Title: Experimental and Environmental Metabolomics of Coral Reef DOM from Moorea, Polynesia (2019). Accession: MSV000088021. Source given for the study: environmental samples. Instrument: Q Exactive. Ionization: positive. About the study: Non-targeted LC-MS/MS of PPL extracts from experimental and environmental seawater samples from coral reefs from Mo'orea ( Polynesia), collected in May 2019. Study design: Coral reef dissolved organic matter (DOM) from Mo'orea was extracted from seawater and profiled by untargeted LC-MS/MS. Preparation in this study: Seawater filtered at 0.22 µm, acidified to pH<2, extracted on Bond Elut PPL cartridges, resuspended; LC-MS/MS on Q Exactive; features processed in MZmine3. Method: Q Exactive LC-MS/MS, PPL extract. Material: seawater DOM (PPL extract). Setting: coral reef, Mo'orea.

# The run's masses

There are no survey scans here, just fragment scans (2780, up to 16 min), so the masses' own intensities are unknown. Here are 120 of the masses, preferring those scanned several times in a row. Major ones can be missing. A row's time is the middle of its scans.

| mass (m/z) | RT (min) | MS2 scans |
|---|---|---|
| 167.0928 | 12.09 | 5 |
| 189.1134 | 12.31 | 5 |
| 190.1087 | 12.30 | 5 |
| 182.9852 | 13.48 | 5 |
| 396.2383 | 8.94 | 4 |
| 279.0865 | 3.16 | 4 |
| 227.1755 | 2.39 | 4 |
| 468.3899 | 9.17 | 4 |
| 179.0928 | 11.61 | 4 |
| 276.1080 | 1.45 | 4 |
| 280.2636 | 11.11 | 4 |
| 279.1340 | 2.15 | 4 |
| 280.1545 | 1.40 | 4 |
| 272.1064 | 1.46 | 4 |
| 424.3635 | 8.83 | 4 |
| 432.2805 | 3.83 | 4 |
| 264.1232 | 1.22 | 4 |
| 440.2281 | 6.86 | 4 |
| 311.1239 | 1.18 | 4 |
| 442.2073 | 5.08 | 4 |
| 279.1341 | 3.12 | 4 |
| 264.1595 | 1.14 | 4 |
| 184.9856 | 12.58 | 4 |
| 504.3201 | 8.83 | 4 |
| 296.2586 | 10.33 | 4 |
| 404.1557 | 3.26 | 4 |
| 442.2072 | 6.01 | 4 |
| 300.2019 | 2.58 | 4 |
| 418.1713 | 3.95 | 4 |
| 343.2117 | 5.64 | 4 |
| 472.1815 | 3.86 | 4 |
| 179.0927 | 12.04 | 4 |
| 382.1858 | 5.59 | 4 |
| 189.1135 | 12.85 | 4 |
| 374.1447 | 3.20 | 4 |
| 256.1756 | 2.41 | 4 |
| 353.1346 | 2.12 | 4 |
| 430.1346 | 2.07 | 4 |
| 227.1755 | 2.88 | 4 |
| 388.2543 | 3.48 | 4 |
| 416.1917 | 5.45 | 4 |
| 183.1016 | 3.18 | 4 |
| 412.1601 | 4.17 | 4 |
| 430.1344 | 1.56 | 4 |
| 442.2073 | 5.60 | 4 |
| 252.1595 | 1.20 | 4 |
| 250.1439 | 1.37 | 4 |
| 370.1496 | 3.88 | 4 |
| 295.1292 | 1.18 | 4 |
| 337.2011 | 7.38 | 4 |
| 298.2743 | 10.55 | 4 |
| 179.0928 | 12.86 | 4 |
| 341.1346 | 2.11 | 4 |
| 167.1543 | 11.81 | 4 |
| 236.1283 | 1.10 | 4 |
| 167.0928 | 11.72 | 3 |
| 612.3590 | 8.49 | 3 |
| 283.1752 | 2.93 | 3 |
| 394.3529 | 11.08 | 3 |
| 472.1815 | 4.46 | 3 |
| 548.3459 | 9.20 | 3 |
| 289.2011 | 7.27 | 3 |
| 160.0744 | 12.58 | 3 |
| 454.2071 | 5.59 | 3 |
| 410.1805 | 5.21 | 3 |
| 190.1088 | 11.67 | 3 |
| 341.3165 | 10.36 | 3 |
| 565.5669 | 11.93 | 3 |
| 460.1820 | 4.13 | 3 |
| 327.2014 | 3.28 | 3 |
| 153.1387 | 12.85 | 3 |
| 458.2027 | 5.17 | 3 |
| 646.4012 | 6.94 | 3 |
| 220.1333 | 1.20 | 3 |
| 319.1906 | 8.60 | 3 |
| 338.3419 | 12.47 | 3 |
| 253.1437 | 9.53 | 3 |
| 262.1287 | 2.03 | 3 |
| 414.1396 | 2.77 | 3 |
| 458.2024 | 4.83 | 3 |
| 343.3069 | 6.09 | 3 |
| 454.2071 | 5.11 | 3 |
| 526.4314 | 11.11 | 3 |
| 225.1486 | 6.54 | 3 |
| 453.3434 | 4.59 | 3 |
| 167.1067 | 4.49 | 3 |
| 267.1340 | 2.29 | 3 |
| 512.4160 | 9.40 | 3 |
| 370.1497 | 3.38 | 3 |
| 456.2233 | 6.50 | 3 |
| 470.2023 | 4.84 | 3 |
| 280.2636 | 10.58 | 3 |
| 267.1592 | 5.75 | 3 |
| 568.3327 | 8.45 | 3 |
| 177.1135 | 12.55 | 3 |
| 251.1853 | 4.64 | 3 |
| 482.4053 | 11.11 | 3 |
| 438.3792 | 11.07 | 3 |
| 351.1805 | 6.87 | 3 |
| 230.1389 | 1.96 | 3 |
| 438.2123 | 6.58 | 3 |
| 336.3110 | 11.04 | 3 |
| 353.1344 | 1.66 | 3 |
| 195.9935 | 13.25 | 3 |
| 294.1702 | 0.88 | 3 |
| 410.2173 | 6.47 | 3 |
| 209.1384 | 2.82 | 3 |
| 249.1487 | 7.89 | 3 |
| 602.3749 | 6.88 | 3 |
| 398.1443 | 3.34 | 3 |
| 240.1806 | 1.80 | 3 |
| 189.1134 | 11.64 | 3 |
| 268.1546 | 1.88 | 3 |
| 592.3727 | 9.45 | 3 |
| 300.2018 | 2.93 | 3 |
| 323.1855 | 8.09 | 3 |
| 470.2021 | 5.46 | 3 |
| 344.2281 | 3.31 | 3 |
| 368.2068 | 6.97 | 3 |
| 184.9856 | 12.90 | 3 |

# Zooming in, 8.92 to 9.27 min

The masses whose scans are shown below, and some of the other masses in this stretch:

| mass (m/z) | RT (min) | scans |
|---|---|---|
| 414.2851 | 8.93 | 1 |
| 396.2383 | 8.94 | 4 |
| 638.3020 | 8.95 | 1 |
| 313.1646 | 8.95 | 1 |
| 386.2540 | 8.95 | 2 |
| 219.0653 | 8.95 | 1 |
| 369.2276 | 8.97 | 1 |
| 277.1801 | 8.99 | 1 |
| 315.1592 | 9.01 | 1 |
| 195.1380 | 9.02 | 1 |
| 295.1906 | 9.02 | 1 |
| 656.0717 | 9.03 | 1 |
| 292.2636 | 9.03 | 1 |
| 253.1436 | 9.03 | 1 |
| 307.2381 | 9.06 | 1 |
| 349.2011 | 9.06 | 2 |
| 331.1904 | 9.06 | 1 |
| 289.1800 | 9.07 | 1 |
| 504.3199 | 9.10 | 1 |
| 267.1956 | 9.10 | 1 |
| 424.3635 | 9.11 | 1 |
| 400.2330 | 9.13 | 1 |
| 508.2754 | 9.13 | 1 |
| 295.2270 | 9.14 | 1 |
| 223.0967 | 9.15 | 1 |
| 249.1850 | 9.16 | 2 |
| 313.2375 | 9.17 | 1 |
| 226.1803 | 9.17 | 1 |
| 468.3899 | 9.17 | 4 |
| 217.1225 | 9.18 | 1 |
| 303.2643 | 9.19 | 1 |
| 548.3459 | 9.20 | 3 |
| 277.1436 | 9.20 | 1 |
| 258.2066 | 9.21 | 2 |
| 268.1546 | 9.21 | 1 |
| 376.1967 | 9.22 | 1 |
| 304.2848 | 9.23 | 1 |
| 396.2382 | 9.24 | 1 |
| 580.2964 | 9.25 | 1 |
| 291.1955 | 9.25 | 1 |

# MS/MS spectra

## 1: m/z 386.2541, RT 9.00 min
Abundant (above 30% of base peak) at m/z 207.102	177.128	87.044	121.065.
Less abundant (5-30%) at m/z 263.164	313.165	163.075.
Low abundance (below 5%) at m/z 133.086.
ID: Fragments: 207.102 C12H15O3+, 177.128 C12H17O+, 121.065 C8H9O+, 87.044 C4H7O2+. [M+NH4]+ of C20H32O6, probably Cc1cc(CCC(=O)OCCOCCOCCO)cc(C(C)(C)C)c1O. Estimated probability 0.80.
Ranked candidates for C20H32O6 [M+NH4]+: Cc1cc(CCC(=O)OCCOCCOCCO)cc(C(C)(C)C)c1O: 80%; something else: 20%

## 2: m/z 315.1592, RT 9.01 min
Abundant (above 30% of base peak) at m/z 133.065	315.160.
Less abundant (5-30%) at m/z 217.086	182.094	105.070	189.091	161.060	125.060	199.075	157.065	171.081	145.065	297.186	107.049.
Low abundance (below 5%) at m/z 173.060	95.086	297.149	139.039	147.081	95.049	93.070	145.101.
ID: Assigned ions: 217.086 C13H13O3+, 133.065 C9H9O+. Composition C19H23O4+; not identified further. Estimated probability 0.99.

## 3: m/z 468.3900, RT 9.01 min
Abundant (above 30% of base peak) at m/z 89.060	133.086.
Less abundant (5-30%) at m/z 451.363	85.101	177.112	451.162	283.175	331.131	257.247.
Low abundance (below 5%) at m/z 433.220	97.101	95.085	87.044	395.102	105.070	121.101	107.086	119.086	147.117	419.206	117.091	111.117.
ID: Assigned product ions: 451.363 C24H51O7+, 85.101 C6H13+. Ion C24H54NO7+, likely [M+NH4]+ of C24H50O7; structure open. Estimated probability 0.76. Class: Organooxygen compounds.
Ranked candidates for C24H50O7 [M+NH4]+: Hexaethylene glycol monododecyl ether, CCCCCCCCCCCCOCCOCCOCCOCCOCCOCCO: 38%; CCCCCCCCCCC(C)OCCOCCOCCOCCOCCOCCO (in silico): 5%; something else: 57%

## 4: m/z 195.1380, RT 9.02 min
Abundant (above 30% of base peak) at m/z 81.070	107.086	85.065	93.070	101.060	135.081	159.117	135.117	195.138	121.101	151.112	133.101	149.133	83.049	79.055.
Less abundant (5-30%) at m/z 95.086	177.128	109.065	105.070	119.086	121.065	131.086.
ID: Assigned ions: 107.086 C8H11+, 93.070 C7H9+, 85.065 C5H9O+, 81.070 C6H9+. Composition C12H19O2+; not identified further. Estimated probability 1.00.

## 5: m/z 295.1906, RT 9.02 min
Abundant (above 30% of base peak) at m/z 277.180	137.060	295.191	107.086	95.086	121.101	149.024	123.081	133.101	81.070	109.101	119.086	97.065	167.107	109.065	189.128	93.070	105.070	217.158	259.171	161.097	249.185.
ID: Assigned product ions: 277.180 C17H25O3+, 137.060 C8H9O2+. Composition C17H27O4+; not identified further. Estimated probability 1.00.

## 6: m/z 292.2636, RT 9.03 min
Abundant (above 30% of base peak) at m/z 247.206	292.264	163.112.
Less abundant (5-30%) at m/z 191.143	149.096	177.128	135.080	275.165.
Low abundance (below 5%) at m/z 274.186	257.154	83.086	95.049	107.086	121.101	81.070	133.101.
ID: Fragment formulas: 247.206 C17H27O+, 191.143 C13H19O+, 163.112 C11H15O+, 149.096 C10H13O+. Composition C19H34NO+; not identified further. Estimated probability 1.00.

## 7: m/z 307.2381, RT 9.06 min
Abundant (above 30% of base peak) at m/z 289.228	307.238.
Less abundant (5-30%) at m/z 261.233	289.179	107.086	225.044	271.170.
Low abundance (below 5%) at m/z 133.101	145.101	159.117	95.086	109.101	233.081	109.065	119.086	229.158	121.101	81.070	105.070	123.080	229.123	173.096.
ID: Assigned product ions: 289.228 C18H29N2O+, 261.233 C17H29N2+. Ion C18H31N2O2+, likely [M+H]+ of C18H30N2O2; structure open. Estimated probability 0.71.

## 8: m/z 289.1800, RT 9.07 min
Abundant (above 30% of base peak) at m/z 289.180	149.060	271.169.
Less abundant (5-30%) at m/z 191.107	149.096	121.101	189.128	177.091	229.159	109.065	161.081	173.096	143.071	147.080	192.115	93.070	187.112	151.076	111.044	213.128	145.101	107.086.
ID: Assigned product ions: 271.169 C18H23O2+, 191.107 C12H15O2+, 149.060 C9H9O2+. Composition C18H25O3+; not identified further. Estimated probability 1.00.

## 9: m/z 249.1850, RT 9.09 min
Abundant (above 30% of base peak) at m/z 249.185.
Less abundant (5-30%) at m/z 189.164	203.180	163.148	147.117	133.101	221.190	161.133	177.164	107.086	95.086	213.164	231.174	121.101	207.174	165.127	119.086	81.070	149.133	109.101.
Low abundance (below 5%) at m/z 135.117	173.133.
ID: Assigned ions: 203.180 C15H23+, 189.164 C14H21+, 163.148 C12H19+. Composition C16H25O2+; not identified further. Estimated probability 1.00.

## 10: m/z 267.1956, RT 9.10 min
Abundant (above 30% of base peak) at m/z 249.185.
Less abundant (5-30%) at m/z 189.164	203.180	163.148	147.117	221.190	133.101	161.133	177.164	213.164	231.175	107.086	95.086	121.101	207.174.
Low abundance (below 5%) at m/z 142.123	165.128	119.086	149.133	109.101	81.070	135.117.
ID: Fragment formulas: 249.185 C16H25O2+, 221.190 C15H25O+, 203.180 C15H23+, 189.164 C14H21+, 163.148 C12H19+, 147.117 C11H15+. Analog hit: 12,15-dihydroxy-7-methyl-8-oxabicyclo[11.3.0]hexadeca-2,10-dien-9-one | CC1CCCC=CC2CC(O)CC2C(O)C=CC(=O)O1 | [M+H-H2O]+ | delta +4.0313 | +H4. Ion formula C16H27O3+. Likely change: four more hydrogens. The formula is firmer than the structure.

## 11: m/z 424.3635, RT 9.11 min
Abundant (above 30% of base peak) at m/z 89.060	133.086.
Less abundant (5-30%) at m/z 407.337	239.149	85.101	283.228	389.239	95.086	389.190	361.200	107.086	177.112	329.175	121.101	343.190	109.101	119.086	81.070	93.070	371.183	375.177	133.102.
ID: Peaks explained: 407.337 C22H47O6+, 239.149 C10H23O6+, 85.101 C6H13+. Likely Laureth-5, CCCCCCCCCCCCOCCOCCOCCOCCOCCO or a close isomer (C22H46O6, [M+NH4]+). Estimated probability 0.74.
Ranked candidates for C22H46O6 [M+NH4]+: Laureth-5, CCCCCCCCCCCCOCCOCCOCCOCCOCCO: 43%; something else: 57%

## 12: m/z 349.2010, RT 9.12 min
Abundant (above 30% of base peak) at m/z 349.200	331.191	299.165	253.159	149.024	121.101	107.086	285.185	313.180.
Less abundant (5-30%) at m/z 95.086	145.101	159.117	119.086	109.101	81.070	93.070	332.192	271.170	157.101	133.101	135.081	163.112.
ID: Assigned product ions: 331.191 C20H27O4+, 299.165 C19H23O3+, 253.159 C18H21O+, 149.024 C8H5O3+. Composition C20H29O5+; not identified further. Estimated probability 1.00.

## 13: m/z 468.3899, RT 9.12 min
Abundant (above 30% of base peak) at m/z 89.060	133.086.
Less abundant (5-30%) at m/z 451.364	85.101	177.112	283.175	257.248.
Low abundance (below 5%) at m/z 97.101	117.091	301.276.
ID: Assigned ions: 451.364 C24H51O7+, 283.175 C12H27O7+, 257.248 C16H33O2+, 85.101 C6H13+. Ion C24H54NO7+, likely [M+NH4]+ of C24H50O7; structure open. Estimated probability 0.80.
Ranked candidates for C24H50O7 [M+NH4]+: Hexaethylene glycol monododecyl ether, CCCCCCCCCCCCOCCOCCOCCOCCOCCOCCO: 38%; CCCCCCCCCCC(C)OCCOCCOCCOCCOCCOCCO (in silico): 5%; something else: 57%

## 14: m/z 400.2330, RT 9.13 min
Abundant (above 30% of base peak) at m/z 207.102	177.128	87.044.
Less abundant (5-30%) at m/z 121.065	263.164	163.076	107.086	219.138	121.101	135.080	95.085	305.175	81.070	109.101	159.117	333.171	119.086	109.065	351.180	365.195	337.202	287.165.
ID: Fragments: 263.164 C16H23O3+, 207.102 C12H15O3+, 177.128 C12H17O+, 163.076 C10H11O2+, 121.065 C8H9O+, 87.044 C4H7O2+. Ion C20H34NO7+, likely [M+NH4]+ of C20H30O7; structure open. Estimated probability 0.71.
Ranked candidates for C20H30O7 [M+NH4]+: Cc1cc(CCC(=O)OCCOCCOCC(=O)O)cc(C(C)(C)C)c1O (in silico): 10%; something else: 90%

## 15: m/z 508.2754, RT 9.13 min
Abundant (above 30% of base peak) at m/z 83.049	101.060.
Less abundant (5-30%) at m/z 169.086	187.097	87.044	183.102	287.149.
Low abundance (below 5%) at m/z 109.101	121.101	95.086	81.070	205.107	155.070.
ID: Fragment formulas: 101.060 C5H9O2+, 83.049 C5H7O+. Ion C23H42NO11+, likely [M+NH4]+ of C23H38O11; structure open. Estimated probability 0.98.

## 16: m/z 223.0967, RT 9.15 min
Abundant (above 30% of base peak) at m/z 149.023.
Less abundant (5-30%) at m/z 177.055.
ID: Composition C12H15O4+; not identified further. Estimated probability 1.00.

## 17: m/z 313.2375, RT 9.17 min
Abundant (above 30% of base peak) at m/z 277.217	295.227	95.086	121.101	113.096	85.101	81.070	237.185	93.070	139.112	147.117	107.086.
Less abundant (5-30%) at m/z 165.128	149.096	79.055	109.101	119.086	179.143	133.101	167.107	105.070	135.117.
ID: Peaks explained: 295.227 C18H31O3+, 277.217 C18H29O2+. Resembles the [M+H-H2O]+ spectrum of FA 18:2;O3 (m/z 311.2217); the precursor differs by +H2. That gives C18H33O4+. The formula is firmer than the structure.

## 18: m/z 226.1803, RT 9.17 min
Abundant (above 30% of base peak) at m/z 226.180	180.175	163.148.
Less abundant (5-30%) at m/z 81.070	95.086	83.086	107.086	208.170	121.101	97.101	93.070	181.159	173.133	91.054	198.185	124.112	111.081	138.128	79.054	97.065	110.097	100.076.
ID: Assigned ions: 180.175 C12H22N+, 163.148 C12H19+, 81.070 C6H9+. Level 3: related to the [M+H-H2O]+ ion of Brassylic acid, O=C(O)CCCCCCCCCCCC(=O)O, with +HN -O (-0.9840 Da). That gives C13H24NO2+. Likely change: O replaced by NH (such as acid to amide). The formula is firmer than the structure.

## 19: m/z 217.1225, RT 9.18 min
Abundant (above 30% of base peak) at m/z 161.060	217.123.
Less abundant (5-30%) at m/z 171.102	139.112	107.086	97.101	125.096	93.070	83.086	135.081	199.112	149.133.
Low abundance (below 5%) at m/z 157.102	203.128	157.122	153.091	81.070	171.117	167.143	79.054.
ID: Composition C14H17O2+; not identified further. Estimated probability 1.00.

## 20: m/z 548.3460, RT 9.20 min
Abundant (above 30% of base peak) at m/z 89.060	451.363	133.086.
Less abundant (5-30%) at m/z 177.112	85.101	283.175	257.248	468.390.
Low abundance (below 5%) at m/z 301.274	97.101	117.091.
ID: Assigned product ions: 451.363 C24H51O7+, 89.060 C4H9O2+. [M+NH4]+ of C24H50O10S; a weak lead is CCCCCCCCCCCCOCCOCCOCCOCCOCCOCCOS(=O)(=O)O or something close to it. Estimated probability 0.70.

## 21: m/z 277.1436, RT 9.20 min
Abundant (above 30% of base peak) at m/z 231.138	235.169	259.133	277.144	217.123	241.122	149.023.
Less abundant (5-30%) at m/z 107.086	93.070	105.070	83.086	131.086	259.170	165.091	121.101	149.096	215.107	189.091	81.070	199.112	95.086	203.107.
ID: Fragment formulas: 259.133 C16H19O3+, 241.122 C16H17O2+, 231.138 C15H19O2+, 217.123 C14H17O2+, 149.023 C8H5O3+, 107.086 C8H11+. Composition C16H21O4+; not identified further. Estimated probability 1.00.

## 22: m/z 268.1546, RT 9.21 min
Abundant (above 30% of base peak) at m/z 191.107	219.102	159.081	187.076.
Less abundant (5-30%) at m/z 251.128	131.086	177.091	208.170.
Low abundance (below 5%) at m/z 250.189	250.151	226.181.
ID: Ion C14H22NO4+, likely [M+NH4]+ of C14H18O4; structure open. Estimated probability 0.97.

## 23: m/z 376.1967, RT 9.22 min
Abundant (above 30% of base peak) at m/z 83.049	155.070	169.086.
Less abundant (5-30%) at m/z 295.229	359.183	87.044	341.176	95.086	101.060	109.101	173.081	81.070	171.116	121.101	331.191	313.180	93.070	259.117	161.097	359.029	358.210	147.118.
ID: Fragments: 169.086 C9H13O3+, 155.070 C8H11O3+, 101.060 C5H9O2+, 95.086 C7H11+, 87.044 C4H7O2+, 83.049 C5H7O+. Ion C17H30NO8+, likely [M+NH4]+ of C17H26O8; structure open. Estimated probability 0.97.

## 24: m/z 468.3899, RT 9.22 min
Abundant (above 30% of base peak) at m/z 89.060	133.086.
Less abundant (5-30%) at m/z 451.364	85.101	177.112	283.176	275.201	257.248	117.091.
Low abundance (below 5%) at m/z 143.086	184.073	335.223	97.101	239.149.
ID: Fragment formulas: 451.364 C24H51O7+, 283.176 C12H27O7+, 257.248 C16H33O2+, 85.101 C6H13+. Ion C24H54NO7+, likely [M+NH4]+ of C24H50O7; structure open. Estimated probability 0.80.
Ranked candidates for C24H50O7 [M+NH4]+: Hexaethylene glycol monododecyl ether, CCCCCCCCCCCCOCCOCCOCCOCCOCCOCCO: 38%; CCCCCCCCCCC(C)OCCOCCOCCOCCOCCOCCO (in silico): 5%; something else: 57%

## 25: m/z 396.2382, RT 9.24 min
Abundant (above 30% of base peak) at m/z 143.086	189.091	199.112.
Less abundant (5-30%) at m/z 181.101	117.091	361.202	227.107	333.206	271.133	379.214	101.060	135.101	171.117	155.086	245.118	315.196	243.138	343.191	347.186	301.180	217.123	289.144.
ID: Fragments: 189.091 C12H13O2+, 143.086 C11H11+. Ion C21H34NO6+, likely [M+NH4]+ of C21H30O6; structure open. Estimated probability 0.84.

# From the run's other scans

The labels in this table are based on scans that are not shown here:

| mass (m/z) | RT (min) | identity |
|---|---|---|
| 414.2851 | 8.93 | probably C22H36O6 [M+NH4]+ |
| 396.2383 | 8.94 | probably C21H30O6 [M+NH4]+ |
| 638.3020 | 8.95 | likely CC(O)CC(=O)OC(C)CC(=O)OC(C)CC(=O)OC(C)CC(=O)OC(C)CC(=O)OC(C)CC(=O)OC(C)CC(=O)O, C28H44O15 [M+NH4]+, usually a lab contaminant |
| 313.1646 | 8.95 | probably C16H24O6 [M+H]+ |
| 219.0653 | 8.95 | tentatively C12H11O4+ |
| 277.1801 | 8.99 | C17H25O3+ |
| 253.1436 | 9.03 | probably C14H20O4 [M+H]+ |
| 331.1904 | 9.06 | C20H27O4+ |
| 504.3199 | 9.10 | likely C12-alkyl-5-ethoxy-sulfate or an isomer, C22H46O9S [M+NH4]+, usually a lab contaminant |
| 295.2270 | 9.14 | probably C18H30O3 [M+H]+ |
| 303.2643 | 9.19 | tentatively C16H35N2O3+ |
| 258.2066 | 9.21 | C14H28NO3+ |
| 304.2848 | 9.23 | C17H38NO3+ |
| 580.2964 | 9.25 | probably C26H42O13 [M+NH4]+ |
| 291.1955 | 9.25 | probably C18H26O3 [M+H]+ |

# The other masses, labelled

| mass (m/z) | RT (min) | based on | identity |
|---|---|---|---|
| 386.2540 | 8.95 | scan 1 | likely Cc1cc(CCC(=O)OCCOCCOCCO)cc(C(C)(C)C)c1O, C20H32O6 [M+NH4]+, usually a lab contaminant |
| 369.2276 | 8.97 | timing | probably [M+H]+ of the molecule that gives 386.2540 (likely Cc1cc(CCC(=O)OCCOCCOCCO)cc(C(C)(C)C)c1O), usually a lab contaminant |
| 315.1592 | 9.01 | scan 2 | C19H23O4+ |
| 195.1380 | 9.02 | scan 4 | C12H19O2+ |
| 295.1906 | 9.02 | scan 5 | C17H27O4+ |
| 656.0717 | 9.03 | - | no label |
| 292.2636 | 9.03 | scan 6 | C19H34NO+ |
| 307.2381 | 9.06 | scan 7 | probably C18H30N2O2 [M+H]+ |
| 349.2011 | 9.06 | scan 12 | C20H29O5+ |
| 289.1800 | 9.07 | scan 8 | C18H25O3+ |
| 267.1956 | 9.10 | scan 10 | C16H27O3+ |
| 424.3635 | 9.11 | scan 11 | likely Laureth-5 or an isomer, C22H46O6 [M+NH4]+, usually a lab contaminant |
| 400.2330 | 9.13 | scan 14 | probably C20H30O7 [M+NH4]+ |
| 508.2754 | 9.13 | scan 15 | probably C23H38O11 [M+NH4]+ |
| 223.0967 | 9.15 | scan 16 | C12H15O4+ |
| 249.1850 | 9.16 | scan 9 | C16H25O2+ |
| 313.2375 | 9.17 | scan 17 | C18H33O4+ |
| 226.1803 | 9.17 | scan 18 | C13H24NO2+ |
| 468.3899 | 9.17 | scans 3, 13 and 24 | probably C24H50O7 [M+NH4]+, in a PEG-type series, so probably a contaminant |
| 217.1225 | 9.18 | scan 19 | C14H17O2+ |
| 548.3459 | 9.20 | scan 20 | tentatively CCCCCCCCCCCCOCCOCCOCCOCCOCCOCCOS(=O)(=O)O or an isomer, C24H50O10S [M+NH4]+, usually a lab contaminant |
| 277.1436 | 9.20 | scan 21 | C16H21O4+ |
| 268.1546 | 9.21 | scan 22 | probably C14H18O4 [M+NH4]+ |
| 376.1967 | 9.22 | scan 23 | probably C17H26O8 [M+NH4]+ |
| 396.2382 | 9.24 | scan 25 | probably C21H30O6 [M+NH4]+ |

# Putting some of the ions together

- At 8.95 min, 2 masses probably come from one molecule, likely Cc1cc(CCC(=O)OCCOCCOCCO)cc(C(C)(C)C)c1O (C20H32O6), usually a lab contaminant: 386.2540 [M+NH4]+ and 369.2276 [M+H]+.